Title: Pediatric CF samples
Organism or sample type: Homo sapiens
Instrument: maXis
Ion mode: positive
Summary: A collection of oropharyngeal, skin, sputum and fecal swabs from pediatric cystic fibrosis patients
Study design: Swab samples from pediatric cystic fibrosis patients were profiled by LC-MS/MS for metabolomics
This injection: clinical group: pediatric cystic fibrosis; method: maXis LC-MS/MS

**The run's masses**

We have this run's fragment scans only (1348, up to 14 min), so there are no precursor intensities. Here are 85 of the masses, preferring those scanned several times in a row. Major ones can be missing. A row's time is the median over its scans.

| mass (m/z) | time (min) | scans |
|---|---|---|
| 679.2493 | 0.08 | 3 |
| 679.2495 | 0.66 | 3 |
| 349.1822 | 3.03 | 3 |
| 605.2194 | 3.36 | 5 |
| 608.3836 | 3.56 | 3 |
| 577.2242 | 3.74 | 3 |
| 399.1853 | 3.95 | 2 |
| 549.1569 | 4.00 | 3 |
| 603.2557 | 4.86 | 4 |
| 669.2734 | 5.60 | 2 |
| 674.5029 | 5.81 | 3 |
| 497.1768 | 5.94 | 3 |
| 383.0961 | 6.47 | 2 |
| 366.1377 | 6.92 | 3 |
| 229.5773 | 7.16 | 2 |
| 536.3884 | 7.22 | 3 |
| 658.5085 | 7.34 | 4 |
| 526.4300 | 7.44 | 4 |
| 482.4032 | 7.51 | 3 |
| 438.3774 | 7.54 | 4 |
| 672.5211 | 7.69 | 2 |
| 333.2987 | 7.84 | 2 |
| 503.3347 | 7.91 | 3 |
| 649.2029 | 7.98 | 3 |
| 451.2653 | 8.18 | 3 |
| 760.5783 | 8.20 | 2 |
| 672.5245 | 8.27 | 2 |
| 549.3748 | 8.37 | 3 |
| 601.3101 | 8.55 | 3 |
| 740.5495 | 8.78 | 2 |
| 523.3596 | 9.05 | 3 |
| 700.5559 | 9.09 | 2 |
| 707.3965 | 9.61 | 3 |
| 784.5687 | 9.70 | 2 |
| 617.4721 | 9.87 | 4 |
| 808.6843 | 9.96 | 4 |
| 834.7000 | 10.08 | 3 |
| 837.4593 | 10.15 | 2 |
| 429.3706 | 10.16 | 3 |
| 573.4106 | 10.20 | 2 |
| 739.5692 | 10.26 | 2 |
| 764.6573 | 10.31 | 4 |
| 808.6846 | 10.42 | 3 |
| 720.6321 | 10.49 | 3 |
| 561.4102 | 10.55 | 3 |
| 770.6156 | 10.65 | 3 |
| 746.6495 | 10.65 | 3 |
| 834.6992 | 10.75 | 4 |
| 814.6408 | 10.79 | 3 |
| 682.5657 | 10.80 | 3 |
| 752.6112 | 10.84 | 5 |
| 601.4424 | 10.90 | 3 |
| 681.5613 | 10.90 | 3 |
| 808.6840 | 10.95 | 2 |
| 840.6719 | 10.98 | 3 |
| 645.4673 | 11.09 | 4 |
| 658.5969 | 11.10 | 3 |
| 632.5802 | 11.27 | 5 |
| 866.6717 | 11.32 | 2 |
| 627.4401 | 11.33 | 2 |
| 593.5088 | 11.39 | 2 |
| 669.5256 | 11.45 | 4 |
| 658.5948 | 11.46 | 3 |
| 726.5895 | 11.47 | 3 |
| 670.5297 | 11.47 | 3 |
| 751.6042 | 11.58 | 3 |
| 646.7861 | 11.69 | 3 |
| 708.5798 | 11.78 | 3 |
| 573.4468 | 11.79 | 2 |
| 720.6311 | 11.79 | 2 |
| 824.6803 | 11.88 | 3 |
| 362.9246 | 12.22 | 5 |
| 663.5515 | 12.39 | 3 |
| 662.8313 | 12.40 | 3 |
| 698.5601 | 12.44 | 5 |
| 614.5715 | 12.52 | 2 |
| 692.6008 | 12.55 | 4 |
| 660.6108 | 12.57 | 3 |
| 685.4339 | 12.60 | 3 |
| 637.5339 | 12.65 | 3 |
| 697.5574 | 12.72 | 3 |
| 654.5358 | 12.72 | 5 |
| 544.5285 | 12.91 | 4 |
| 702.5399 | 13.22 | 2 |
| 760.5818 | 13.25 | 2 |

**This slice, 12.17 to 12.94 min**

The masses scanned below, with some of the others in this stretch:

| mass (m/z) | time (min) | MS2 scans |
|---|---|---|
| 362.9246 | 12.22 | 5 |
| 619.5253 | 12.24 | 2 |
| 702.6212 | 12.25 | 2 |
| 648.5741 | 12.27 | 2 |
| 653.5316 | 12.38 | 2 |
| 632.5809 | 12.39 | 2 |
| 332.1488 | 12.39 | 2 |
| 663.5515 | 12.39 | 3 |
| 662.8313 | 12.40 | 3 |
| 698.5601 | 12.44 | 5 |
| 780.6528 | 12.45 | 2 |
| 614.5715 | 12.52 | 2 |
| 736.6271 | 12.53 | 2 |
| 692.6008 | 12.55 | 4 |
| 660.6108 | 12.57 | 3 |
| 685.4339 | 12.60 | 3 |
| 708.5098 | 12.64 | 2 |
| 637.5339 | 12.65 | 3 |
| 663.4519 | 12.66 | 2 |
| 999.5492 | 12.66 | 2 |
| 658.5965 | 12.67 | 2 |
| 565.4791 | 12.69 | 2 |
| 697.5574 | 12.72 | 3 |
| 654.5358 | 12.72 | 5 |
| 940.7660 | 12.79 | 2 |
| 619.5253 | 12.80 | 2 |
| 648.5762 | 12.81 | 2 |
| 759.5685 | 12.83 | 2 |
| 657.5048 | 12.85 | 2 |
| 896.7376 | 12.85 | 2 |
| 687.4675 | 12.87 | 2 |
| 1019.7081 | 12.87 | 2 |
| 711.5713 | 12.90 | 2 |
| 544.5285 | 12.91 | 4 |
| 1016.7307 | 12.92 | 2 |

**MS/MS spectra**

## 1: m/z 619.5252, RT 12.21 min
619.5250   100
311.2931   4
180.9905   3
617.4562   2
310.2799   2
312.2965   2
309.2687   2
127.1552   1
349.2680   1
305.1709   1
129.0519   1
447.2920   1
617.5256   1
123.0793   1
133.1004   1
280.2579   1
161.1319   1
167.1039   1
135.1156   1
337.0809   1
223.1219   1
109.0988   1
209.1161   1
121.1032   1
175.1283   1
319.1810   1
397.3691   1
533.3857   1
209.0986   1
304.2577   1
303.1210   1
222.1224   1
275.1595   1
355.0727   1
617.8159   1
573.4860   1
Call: Tentative composition C39H71O5+. A better scan would help confirm this.

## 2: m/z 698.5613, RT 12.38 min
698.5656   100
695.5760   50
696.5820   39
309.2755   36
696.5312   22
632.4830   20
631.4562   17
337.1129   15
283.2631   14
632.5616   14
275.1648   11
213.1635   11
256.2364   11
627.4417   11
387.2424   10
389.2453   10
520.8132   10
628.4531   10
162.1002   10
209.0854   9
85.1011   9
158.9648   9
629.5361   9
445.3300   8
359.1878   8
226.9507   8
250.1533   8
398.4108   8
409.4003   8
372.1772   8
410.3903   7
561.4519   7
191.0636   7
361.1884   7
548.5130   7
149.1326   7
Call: Small ions: 149.1326 C11H17+, 85.1011 C6H13+. No confident formula. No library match.

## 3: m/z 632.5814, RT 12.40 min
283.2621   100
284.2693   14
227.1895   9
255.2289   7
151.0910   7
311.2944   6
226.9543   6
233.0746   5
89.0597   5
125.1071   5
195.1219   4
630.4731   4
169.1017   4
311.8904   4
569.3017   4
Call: Tentatively CCCCCCCCCCCCCCCC(=O)OCCOCCOCCOCCOCCCCCCCCCCCCC or a related isomer (C37H74O6, [M+NH4]+). Estimated probability 0.51. Class: Fatty Acyls. A better scan would help confirm this.
Peak formulas, by exact mass: 311.2944 C20H39O2+; 283.2621 C18H35O2+; 195.1219 C8H19O5+
Structure candidates for C37H74O6 [M+NH4]+, most likely first: CCCCCCCCCCCCCCCC(=O)OCCOCCOCCOCCOCCCCCCCCCCCCC: 0.32; not listed: 0.68

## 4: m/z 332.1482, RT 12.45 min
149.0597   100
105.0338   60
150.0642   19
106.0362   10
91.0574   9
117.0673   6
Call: [M+NH4]+ of C18H18O5; probably Diethylene glycol dibenzoate, O=C(OCCOCCOC(=O)c1ccccc1)c1ccccc1 or a near isomer. Estimated probability 0.87. Class: Benzene and substituted derivatives.
Peak formulas, by exact mass: 149.0597 C9H9O2+; 105.0338 C7H5O+
Structure candidates for C18H18O5 [M+NH4]+, most likely first: Diethylene glycol dibenzoate, O=C(OCCOCCOC(=O)c1ccccc1)c1ccccc1: 0.48; not listed: 0.52

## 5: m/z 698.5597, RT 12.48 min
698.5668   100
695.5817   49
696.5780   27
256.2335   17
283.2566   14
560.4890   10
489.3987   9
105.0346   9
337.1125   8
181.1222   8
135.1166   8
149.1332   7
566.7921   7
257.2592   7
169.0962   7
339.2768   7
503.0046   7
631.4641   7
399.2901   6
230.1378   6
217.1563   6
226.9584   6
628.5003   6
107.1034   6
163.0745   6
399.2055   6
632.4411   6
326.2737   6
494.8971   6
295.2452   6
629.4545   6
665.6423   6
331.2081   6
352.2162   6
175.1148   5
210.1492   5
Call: Small ions: 135.1166 C10H15+. No confident formula. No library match.

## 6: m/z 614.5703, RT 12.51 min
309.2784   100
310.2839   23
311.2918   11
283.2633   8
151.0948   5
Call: C37H76NO5+; most likely C37H72O5 as [M+NH4]+. No structure assigned. Estimated probability 0.80.
Peak formulas, by exact mass: 309.2784 C20H37O2+; 283.2633 C18H35O2+

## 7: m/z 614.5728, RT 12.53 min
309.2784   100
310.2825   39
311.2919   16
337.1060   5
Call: C37H76NO5+; most likely C37H72O5 as [M+NH4]+. No structure assigned. Estimated probability 0.80.
Peak formulas, by exact mass: 309.2784 C20H37O2+

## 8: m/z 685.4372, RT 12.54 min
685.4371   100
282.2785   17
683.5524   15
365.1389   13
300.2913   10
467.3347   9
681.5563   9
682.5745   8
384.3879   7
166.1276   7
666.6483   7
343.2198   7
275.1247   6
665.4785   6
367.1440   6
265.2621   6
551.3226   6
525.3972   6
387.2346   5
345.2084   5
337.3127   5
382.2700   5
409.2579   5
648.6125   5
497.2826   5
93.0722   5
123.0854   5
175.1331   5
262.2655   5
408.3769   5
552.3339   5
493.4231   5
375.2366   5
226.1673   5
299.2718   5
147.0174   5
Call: Tentative composition C42H63NaO4P+. This ion alone may not settle the call.

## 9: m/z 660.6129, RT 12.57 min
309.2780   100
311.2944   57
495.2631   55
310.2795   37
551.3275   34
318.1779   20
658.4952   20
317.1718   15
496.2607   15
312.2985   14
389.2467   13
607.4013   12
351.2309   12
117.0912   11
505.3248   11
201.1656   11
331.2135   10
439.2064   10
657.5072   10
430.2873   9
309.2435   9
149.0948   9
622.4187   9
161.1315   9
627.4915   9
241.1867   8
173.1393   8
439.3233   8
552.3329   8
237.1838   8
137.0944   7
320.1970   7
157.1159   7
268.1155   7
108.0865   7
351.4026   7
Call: Small ions: 161.1315 C12H17+, 117.0912 C6H13O2+. No confident formula. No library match.

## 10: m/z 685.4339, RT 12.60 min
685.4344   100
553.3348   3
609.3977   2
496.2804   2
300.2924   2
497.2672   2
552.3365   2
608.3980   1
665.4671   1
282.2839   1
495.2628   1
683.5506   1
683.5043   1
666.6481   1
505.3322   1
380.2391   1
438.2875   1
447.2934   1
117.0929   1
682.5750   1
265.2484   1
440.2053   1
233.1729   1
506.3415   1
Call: The ion is C42H63NaO4P+. This ion alone may not settle the call.

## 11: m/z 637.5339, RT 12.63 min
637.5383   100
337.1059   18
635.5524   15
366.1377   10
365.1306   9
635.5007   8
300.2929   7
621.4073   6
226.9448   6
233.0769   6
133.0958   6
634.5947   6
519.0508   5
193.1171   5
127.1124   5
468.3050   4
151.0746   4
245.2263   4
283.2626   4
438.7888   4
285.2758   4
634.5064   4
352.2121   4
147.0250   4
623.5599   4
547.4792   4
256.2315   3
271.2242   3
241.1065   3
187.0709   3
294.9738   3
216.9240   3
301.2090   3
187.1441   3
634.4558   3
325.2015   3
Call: Tentative composition C37H74NaO6+. This ion alone may not settle the call.

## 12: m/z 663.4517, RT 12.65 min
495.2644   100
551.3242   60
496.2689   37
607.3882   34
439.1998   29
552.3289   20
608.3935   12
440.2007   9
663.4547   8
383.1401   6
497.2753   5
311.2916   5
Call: Neutral formula C42H63O4P ([M+H]+); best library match Tris(2,4-di-tert-butylphenyl)phosphate, SMILES c1c(C(C)(C)C)ccc(OP(=O)(Oc2ccc(C(C)(C)C)cc2C(C)(C)C)Oc2ccc(C(C)(C)C)cc2C(C)(C)C)c1C(C)(C)C. No standard was run, so an isomer is possible.
Peak formulas, by exact mass: 663.4547 precursor; 607.3882 C38H56O4P+ loss of C4H8; 551.3242 C34H48O4P+; 495.2644 C30H40O4P+; 439.1998 C26H32O4P+; 383.1401 C22H24O4P+

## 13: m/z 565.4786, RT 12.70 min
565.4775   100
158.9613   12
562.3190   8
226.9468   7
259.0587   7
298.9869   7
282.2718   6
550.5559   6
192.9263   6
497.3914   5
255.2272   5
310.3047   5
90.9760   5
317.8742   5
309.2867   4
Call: Tentative composition C33H66NaO5+. This ion alone may not settle the call.

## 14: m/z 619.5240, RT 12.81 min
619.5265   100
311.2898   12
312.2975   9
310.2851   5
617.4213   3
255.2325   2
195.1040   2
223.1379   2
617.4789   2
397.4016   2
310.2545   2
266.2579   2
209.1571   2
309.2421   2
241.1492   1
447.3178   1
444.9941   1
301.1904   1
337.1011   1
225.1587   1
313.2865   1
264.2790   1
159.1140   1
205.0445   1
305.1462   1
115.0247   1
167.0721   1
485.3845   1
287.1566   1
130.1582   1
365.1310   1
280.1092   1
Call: Tentative composition C39H71O5+. A better scan would help confirm this.

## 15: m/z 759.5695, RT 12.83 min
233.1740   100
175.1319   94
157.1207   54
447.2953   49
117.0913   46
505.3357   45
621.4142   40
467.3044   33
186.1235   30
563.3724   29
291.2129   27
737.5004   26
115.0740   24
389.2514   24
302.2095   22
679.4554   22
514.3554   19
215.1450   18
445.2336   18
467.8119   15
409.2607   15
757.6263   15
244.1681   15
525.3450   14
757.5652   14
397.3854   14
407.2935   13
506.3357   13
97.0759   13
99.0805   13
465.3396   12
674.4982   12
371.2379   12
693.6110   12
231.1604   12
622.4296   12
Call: Small ions: 117.0913 C6H13O2+, 99.0805 C6H11O+, 97.0759 C5H9N2+. No confident formula. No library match.

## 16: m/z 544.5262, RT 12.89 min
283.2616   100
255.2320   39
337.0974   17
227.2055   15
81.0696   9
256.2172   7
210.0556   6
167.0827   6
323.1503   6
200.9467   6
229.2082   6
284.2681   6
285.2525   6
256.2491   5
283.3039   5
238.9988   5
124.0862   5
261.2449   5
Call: C33H70NO4+; most likely C33H66O4 as [M+NH4]+. No structure assigned. A better scan would help confirm this. Estimated probability 0.71.
Peak formulas, by exact mass: 283.2616 C18H35O2+; 255.2320 C16H31O2+; 81.0696 C6H9+

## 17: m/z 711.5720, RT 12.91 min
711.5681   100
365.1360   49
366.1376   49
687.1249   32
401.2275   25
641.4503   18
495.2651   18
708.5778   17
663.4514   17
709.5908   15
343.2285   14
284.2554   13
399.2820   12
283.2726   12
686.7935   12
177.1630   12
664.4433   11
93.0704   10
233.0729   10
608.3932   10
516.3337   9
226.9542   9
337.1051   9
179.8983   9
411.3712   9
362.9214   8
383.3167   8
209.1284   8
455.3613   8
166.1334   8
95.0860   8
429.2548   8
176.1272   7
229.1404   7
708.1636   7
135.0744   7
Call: Small ions: 166.1334 C9H16N3+, 95.0860 C7H11+, 93.0704 C7H9+. No confident formula. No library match.

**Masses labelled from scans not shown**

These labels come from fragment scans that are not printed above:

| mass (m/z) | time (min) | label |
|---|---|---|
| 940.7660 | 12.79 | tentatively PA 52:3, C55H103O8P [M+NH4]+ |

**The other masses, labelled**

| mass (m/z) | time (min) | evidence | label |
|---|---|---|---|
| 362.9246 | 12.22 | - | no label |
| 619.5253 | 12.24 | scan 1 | tentatively C39H71O5+ |
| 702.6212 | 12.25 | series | probably an ethoxylated polymer, one of a series 44.026 Da apart in neutral mass |
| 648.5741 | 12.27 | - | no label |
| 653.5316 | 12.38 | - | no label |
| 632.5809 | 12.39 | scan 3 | tentatively CCCCCCCCCCCCCCCC(=O)OCCOCCOCCOCCOCCCCCCCCCCCCC or an isomer, C37H74O6 [M+NH4]+, usually a lab contaminant |
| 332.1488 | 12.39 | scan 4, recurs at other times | likely Diethylene glycol dibenzoate or an isomer, C18H18O5 [M+NH4]+, usually a lab contaminant (perhaps background, or a peak's tail) |
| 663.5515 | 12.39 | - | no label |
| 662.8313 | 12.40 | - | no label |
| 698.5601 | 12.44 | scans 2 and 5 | no label |
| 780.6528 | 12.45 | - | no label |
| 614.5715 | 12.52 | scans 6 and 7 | probably C37H72O5 [M+NH4]+, in a PEG-type series, so probably a contaminant |
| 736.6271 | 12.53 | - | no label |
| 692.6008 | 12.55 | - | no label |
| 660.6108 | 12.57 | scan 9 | no label |
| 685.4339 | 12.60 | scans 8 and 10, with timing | probably [M+Na]+ of the molecule that gives 663.4519 (putatively Tris(2,4-di-tert-butylphenyl)phosphate), usually a lab contaminant |
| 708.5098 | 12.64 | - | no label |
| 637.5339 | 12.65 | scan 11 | tentatively C37H74NaO6+, in a PEG-type series, so probably a contaminant |
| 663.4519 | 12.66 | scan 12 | putatively Tris(2,4-di-tert-butylphenyl)phosphate, C42H63O4P [M+H]+, usually a lab contaminant |
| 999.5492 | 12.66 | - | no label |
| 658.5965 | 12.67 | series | probably an ethoxylated polymer, one of a series 44.026 Da apart in neutral mass |
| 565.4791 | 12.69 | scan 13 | tentatively C33H66NaO5+ |
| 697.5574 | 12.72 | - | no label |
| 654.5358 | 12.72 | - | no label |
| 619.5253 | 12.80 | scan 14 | tentatively C39H71O5+ |
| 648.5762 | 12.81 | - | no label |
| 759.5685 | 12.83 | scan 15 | no label |
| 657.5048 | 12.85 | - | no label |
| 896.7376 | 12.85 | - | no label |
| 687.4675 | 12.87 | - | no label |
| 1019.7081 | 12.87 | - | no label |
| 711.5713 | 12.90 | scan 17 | no label |
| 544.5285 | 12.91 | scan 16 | probably C33H66O4 [M+NH4]+ |
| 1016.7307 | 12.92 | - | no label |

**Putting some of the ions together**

- At 12.66 min, 2 masses probably come from one molecule, putatively Tris(2,4-di-tert-butylphenyl)phosphate (C42H63O4P), usually a lab contaminant: 663.4519 [M+H]+ and 685.4339 [M+Na]+.